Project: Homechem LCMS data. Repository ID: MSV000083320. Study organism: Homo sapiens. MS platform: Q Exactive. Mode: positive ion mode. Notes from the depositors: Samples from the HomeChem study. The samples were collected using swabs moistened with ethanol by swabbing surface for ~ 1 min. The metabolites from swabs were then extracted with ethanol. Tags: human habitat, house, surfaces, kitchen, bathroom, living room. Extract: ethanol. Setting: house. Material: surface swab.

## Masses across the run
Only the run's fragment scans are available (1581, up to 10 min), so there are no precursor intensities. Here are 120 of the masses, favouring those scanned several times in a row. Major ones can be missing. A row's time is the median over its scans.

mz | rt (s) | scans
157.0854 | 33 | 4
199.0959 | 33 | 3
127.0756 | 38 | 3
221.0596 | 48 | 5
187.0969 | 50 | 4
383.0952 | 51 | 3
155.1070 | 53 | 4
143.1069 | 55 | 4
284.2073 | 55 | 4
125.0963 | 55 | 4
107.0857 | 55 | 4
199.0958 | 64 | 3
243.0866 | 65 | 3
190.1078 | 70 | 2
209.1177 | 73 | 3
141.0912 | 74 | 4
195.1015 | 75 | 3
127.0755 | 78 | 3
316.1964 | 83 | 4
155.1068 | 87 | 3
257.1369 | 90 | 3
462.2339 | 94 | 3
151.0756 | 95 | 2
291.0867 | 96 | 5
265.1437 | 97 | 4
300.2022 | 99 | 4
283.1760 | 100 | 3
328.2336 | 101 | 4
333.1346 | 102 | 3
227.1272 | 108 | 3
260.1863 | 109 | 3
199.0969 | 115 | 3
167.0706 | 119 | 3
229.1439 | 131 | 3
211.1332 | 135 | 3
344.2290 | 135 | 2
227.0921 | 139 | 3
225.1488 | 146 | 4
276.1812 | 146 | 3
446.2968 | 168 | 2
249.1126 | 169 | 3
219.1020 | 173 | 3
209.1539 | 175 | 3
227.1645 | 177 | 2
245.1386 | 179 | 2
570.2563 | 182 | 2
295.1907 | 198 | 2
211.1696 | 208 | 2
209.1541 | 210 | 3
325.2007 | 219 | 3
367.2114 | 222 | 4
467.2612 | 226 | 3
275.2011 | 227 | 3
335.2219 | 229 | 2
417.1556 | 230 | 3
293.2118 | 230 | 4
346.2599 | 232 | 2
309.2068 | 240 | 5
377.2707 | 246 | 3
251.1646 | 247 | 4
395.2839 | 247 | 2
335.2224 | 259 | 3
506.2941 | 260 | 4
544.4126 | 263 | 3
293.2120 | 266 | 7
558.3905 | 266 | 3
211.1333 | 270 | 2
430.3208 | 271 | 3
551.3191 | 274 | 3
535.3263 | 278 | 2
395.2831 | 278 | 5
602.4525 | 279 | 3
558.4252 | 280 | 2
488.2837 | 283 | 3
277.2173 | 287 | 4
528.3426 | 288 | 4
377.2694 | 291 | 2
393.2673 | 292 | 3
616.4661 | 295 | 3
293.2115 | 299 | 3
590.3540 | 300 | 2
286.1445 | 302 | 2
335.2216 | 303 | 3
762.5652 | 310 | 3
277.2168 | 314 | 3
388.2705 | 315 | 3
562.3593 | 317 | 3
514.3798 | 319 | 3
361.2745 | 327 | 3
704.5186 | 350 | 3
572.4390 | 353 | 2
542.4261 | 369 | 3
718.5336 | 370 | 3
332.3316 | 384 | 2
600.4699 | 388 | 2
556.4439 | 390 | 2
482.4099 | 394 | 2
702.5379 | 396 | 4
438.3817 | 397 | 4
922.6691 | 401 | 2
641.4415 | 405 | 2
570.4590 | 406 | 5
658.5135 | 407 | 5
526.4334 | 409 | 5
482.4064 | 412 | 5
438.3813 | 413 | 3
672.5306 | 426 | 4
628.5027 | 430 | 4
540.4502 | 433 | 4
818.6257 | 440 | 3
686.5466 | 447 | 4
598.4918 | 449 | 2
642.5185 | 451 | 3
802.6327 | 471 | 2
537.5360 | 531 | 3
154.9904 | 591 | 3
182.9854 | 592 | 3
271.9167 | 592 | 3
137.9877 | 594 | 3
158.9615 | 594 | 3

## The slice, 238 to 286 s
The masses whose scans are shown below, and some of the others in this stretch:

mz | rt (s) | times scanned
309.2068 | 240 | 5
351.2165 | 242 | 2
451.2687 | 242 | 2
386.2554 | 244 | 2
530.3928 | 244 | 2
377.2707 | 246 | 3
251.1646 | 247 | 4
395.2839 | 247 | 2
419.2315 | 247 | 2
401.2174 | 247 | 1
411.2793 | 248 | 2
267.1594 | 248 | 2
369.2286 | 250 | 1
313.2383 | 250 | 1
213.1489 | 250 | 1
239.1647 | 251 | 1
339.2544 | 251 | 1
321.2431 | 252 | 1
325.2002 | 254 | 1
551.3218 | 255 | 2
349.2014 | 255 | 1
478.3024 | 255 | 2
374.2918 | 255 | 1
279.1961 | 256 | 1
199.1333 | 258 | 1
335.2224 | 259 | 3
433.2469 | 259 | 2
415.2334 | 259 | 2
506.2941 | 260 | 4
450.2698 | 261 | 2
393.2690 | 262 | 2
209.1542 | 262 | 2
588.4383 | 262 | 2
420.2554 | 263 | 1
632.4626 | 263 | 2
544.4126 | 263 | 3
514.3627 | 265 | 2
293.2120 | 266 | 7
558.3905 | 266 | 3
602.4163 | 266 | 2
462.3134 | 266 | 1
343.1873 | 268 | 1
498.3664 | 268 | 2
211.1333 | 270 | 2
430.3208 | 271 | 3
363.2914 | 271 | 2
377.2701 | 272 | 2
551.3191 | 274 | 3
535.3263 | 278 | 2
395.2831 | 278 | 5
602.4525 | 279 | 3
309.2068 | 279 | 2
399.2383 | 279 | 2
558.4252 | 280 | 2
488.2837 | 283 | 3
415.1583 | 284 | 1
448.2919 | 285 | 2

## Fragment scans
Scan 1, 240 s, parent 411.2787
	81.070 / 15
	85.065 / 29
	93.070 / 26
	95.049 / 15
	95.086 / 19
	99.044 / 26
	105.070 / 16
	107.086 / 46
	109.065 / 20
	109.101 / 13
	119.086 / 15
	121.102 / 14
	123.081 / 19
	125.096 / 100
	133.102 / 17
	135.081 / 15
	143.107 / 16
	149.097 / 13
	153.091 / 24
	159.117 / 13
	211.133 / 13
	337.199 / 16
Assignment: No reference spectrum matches. Formula candidates: C20H43O6S+ 0.17. Low-mass fragments fit 125.096 C8H13O+, 107.086 C8H11+, 99.044 C5H7O2+, 93.070 C7H9+, 85.065 C5H9O+.

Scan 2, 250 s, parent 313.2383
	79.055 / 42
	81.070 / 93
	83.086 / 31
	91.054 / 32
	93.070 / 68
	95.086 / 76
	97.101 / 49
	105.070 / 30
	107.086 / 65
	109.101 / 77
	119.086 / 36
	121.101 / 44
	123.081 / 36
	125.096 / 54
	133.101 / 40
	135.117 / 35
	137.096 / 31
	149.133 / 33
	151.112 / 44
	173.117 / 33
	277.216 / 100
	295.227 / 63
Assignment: Level 3: related to FA 18:2;O, with +O (+15.9949 Da). (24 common, 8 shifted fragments) Formula C18H32O4, [M+H]+. The formula is firmer than the structure.

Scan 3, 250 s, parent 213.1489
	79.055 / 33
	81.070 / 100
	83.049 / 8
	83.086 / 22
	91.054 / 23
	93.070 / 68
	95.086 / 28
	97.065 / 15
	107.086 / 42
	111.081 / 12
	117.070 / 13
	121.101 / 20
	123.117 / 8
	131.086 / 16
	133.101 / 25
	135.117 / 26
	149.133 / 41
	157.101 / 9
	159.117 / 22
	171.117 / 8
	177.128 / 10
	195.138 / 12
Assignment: Assigned product ions: 107.086 C8H11+, 93.070 C7H9+, 81.070 C6H9+. Ion formula C12H21O3+; adduct and structure open.

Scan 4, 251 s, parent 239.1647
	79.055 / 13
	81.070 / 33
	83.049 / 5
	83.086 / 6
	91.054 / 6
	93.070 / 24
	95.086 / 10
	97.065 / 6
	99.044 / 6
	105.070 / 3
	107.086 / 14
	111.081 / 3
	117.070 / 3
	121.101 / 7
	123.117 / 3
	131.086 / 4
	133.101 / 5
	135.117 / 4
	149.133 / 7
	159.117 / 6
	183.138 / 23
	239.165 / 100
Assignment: Fragments: 183.138 C11H19O2+, 107.086 C8H11+, 93.070 C7H9+, 81.070 C6H9+. Ion formula C14H23O3+; adduct and structure open.

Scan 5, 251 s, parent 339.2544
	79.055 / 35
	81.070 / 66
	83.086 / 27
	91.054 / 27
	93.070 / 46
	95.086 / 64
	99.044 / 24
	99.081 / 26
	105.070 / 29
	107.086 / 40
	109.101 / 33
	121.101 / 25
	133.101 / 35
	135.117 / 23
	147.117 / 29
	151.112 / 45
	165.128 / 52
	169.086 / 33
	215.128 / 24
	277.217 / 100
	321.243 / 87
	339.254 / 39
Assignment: Assigned product ions: 321.243 C20H33O3+, 277.217 C18H29O2+. Ion C20H35O4+, likely [M+H]+ of C20H34O4; structure open.

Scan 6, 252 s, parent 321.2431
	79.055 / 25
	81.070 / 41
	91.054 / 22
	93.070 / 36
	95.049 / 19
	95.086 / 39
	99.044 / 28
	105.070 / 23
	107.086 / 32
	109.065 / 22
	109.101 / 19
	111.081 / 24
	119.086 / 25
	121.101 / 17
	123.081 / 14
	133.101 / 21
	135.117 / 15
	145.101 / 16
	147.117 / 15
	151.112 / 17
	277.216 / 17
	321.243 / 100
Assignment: Appears at about the same time as scan 5, and the two masses fit one molecule, C20H34O4, as [M+H]+ there and [M+H-H2O]+ here. That would make the ion C20H33O3+.

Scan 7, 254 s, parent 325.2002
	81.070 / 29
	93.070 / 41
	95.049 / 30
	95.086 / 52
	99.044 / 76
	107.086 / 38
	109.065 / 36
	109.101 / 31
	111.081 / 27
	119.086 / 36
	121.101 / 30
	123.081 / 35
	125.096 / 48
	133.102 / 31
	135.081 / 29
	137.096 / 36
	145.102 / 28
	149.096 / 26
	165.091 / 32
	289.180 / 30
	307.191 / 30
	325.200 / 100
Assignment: Peaks explained: 125.096 C8H13O+, 99.044 C5H7O2+, 95.086 C7H11+. Ion C18H29O5+, likely [M+H]+ of C18H28O5; structure open.
Candidates for C18H28O5 [M+H]+, with the chance of each: 0.09 Hymeglusin, CC(=CC(=O)O)C=C(C)CC(C)CCCCC1OC(=O)C1CO; 0.05 CC12CC3OCCCC3OC1CC1OC3CCCOC3CC1O2; 0.86 something else

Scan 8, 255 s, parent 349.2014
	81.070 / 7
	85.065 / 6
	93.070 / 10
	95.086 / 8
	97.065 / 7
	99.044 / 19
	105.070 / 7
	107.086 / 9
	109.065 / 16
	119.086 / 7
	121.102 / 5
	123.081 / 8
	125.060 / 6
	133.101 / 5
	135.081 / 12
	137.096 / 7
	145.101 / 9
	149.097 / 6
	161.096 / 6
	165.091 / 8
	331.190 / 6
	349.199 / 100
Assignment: Ion formula C20H29O5+; adduct and structure open. Possibly formed in the source.

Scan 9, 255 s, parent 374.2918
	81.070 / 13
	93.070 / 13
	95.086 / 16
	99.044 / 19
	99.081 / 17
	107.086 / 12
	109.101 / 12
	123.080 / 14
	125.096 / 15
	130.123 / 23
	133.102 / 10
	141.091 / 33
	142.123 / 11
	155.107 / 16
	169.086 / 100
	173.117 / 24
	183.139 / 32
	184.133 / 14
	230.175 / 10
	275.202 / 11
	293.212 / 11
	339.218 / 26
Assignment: Assigned product ions: 183.139 C11H19O2+, 173.117 C9H17O3+, 169.086 C9H13O3+, 141.091 C8H13O2+. Ion formula probably C20H40NO5+.

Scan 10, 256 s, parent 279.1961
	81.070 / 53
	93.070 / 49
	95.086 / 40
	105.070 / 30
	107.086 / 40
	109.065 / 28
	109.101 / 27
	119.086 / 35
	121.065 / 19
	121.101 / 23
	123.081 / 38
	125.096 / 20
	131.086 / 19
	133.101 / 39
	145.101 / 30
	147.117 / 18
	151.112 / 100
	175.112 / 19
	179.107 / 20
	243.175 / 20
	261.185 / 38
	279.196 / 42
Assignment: Assigned product ions: 151.112 C10H15O+, 81.070 C6H9+. Ion formula C17H27O3+; adduct and structure open.

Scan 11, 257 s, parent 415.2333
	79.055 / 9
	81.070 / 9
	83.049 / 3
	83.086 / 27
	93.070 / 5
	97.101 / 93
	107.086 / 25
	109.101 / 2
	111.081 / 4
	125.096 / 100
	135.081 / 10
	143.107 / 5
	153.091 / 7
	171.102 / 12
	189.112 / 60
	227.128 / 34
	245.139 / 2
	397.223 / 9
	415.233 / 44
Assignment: Assigned ions: 189.112 C9H17O4+, 125.096 C8H13O+, 97.101 C7H13+. Ion formula C21H35O8+; adduct and structure open.

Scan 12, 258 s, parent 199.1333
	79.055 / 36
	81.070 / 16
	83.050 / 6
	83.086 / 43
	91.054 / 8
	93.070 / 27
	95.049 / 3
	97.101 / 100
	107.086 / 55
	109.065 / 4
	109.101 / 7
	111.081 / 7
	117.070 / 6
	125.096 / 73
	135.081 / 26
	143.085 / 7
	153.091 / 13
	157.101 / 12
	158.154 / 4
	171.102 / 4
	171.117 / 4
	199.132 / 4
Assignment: Fragment formulas: 125.096 C8H13O+, 107.086 C8H11+, 97.101 C7H13+, 83.086 C6H11+. Ion formula C11H19O3+; adduct and structure open.

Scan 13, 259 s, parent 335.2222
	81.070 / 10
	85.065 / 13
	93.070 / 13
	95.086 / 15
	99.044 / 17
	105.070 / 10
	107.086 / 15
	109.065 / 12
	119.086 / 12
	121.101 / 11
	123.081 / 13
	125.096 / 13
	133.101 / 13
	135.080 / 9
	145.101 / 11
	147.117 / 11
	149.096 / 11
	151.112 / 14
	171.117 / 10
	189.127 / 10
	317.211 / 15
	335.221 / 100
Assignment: Ion formula C20H31O4+; adduct and structure open.

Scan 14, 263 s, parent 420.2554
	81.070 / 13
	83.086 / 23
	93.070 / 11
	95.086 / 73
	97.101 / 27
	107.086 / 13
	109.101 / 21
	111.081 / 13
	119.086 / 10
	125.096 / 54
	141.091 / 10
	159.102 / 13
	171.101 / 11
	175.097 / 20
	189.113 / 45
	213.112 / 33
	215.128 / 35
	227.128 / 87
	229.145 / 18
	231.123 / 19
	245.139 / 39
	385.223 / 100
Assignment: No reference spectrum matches. No formula scored well. Low-mass fragments fit 125.096 C8H13O+, 109.101 C8H13+, 97.101 C7H13+, 95.086 C7H11+, 83.086 C6H11+.

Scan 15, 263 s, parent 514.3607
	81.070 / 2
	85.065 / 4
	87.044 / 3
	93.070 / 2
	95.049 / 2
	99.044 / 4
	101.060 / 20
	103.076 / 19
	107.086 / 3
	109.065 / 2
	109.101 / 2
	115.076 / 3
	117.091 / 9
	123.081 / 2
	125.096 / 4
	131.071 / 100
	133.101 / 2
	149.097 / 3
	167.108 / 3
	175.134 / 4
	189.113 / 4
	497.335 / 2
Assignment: Peaks explained: 189.113 C9H17O4+, 131.071 C6H11O3+, 117.091 C6H13O2+, 103.076 C5H11O2+, 101.060 C5H9O2+, 99.044 C5H7O2+. Ion C24H52NO10+, likely [M+NH4]+ of C24H48O10; structure open.

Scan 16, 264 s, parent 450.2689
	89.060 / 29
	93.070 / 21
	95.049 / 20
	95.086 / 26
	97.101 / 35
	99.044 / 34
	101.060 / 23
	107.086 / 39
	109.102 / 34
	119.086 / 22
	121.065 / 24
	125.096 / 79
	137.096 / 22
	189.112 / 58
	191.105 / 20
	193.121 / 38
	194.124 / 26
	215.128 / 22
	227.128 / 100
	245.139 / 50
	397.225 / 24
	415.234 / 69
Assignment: Fragment formulas: 415.234 C21H35O8+, 245.139 C12H21O5+, 227.128 C12H19O4+, 189.112 C9H17O4+, 125.096 C8H13O+, 107.086 C8H11+. Ion formula probably C21H40NO9+.

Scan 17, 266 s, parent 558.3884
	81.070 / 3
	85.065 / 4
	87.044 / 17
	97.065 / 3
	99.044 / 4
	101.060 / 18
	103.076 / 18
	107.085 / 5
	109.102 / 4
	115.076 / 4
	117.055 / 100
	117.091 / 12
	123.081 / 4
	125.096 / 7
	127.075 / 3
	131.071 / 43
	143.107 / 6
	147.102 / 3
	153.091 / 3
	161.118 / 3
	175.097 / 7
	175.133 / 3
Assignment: Ion C26H56NO11+, likely [M+NH4]+ of C26H52O11; structure open. A better scan would help confirm this.

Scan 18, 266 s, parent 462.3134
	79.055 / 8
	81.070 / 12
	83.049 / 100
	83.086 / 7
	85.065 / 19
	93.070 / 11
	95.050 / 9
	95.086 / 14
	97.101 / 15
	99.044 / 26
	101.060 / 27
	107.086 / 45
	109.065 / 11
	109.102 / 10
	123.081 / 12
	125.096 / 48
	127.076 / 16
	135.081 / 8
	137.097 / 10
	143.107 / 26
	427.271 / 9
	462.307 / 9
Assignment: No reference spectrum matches. Formula candidates: C27H45NO3P+ 0.13. Low-mass fragments fit 125.096 C8H13O+, 107.086 C8H11+, 101.060 C5H9O2+, 99.044 C5H7O2+, 83.049 C5H7O+.

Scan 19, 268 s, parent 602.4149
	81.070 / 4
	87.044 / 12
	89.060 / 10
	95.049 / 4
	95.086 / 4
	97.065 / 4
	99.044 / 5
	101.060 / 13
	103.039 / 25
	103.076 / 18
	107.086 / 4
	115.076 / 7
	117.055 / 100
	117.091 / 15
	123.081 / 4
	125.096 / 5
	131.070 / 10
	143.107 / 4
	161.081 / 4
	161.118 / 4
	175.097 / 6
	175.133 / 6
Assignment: Ion C28H60NO12+, likely [M+NH4]+ of C28H56O12; structure open. A better scan would help confirm this.

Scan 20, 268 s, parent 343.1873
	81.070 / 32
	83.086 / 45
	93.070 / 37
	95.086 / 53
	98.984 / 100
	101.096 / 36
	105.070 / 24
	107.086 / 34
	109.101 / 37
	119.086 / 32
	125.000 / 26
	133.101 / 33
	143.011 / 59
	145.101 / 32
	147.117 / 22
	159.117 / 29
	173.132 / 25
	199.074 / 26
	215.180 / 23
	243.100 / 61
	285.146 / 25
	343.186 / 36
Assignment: Ion formula probably C19H28NaO4+. Another ion of the same compound would help confirm this.

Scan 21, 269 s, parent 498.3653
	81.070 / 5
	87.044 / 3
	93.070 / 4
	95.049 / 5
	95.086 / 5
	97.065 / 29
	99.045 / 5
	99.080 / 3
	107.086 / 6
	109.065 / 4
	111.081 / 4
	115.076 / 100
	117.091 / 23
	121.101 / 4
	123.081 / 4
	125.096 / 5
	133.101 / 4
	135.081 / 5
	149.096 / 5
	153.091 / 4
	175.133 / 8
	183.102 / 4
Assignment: Ion C24H52NO9+, likely [M+NH4]+ of C24H48O9; structure open. A better scan would help confirm this.

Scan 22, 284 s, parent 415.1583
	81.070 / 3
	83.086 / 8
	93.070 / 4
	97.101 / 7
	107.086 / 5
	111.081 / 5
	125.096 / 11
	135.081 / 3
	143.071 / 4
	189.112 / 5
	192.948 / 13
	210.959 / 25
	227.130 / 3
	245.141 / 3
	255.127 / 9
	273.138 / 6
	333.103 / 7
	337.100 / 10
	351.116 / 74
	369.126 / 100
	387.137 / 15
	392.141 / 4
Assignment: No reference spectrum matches. No formula scored well. Low-mass fragments fit 125.096 C8H13O+, 111.081 C7H11O+, 107.086 C8H11+, 97.101 C7H13+, 83.086 C6H11+.

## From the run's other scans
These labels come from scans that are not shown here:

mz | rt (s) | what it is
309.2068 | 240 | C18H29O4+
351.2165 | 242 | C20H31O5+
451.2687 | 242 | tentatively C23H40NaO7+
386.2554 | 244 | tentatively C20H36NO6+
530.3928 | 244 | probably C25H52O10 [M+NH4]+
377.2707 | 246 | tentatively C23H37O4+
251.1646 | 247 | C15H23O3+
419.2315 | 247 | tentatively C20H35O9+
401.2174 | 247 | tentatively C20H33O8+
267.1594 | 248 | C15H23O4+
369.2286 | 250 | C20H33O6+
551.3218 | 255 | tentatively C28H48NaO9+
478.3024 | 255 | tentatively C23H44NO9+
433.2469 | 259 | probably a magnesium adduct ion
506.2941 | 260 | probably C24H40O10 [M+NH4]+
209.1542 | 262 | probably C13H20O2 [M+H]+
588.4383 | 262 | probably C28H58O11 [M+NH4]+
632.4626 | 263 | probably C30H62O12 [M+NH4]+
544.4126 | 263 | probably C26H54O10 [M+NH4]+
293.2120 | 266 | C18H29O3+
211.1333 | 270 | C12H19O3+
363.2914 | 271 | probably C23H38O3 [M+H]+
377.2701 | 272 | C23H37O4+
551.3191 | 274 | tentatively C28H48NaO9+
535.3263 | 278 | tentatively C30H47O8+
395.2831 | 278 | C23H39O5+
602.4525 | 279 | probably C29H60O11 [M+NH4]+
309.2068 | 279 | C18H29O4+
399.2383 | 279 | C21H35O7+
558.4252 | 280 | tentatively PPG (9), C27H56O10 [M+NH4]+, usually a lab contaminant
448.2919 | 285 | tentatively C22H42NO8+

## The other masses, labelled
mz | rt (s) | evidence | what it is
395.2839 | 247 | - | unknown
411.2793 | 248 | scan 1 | unknown
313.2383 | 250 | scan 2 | probably C18H32O4 [M+H]+
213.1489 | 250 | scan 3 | C12H21O3+
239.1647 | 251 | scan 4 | C14H23O3+
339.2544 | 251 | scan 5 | probably C20H34O4 [M+H]+
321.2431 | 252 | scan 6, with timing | probably [M+H-H2O]+ of the molecule that gives 339.2544 (C20H34O4)
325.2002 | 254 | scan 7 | probably C18H28O5 [M+H]+
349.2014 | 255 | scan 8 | probably C20H29O5+
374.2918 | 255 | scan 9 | tentatively C20H40NO5+
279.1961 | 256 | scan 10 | C17H27O3+
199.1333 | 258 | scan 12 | C11H19O3+
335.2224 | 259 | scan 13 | C20H31O4+
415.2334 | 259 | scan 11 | C21H35O8+
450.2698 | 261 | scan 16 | tentatively C21H40NO9+
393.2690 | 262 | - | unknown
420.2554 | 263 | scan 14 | unknown
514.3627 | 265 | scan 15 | probably C24H48O10 [M+NH4]+
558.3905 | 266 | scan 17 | probably C26H52O11 [M+NH4]+
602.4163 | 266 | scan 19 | probably C28H56O12 [M+NH4]+
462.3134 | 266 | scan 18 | unknown
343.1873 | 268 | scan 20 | tentatively C19H28NaO4+
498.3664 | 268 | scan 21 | probably C24H48O9 [M+NH4]+
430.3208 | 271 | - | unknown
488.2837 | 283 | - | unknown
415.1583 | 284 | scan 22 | unknown

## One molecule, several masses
- At 251 s, 2 masses probably come from one molecule, C20H34O4: 339.2544 [M+H]+ and 321.2431 [M+H-H2O]+.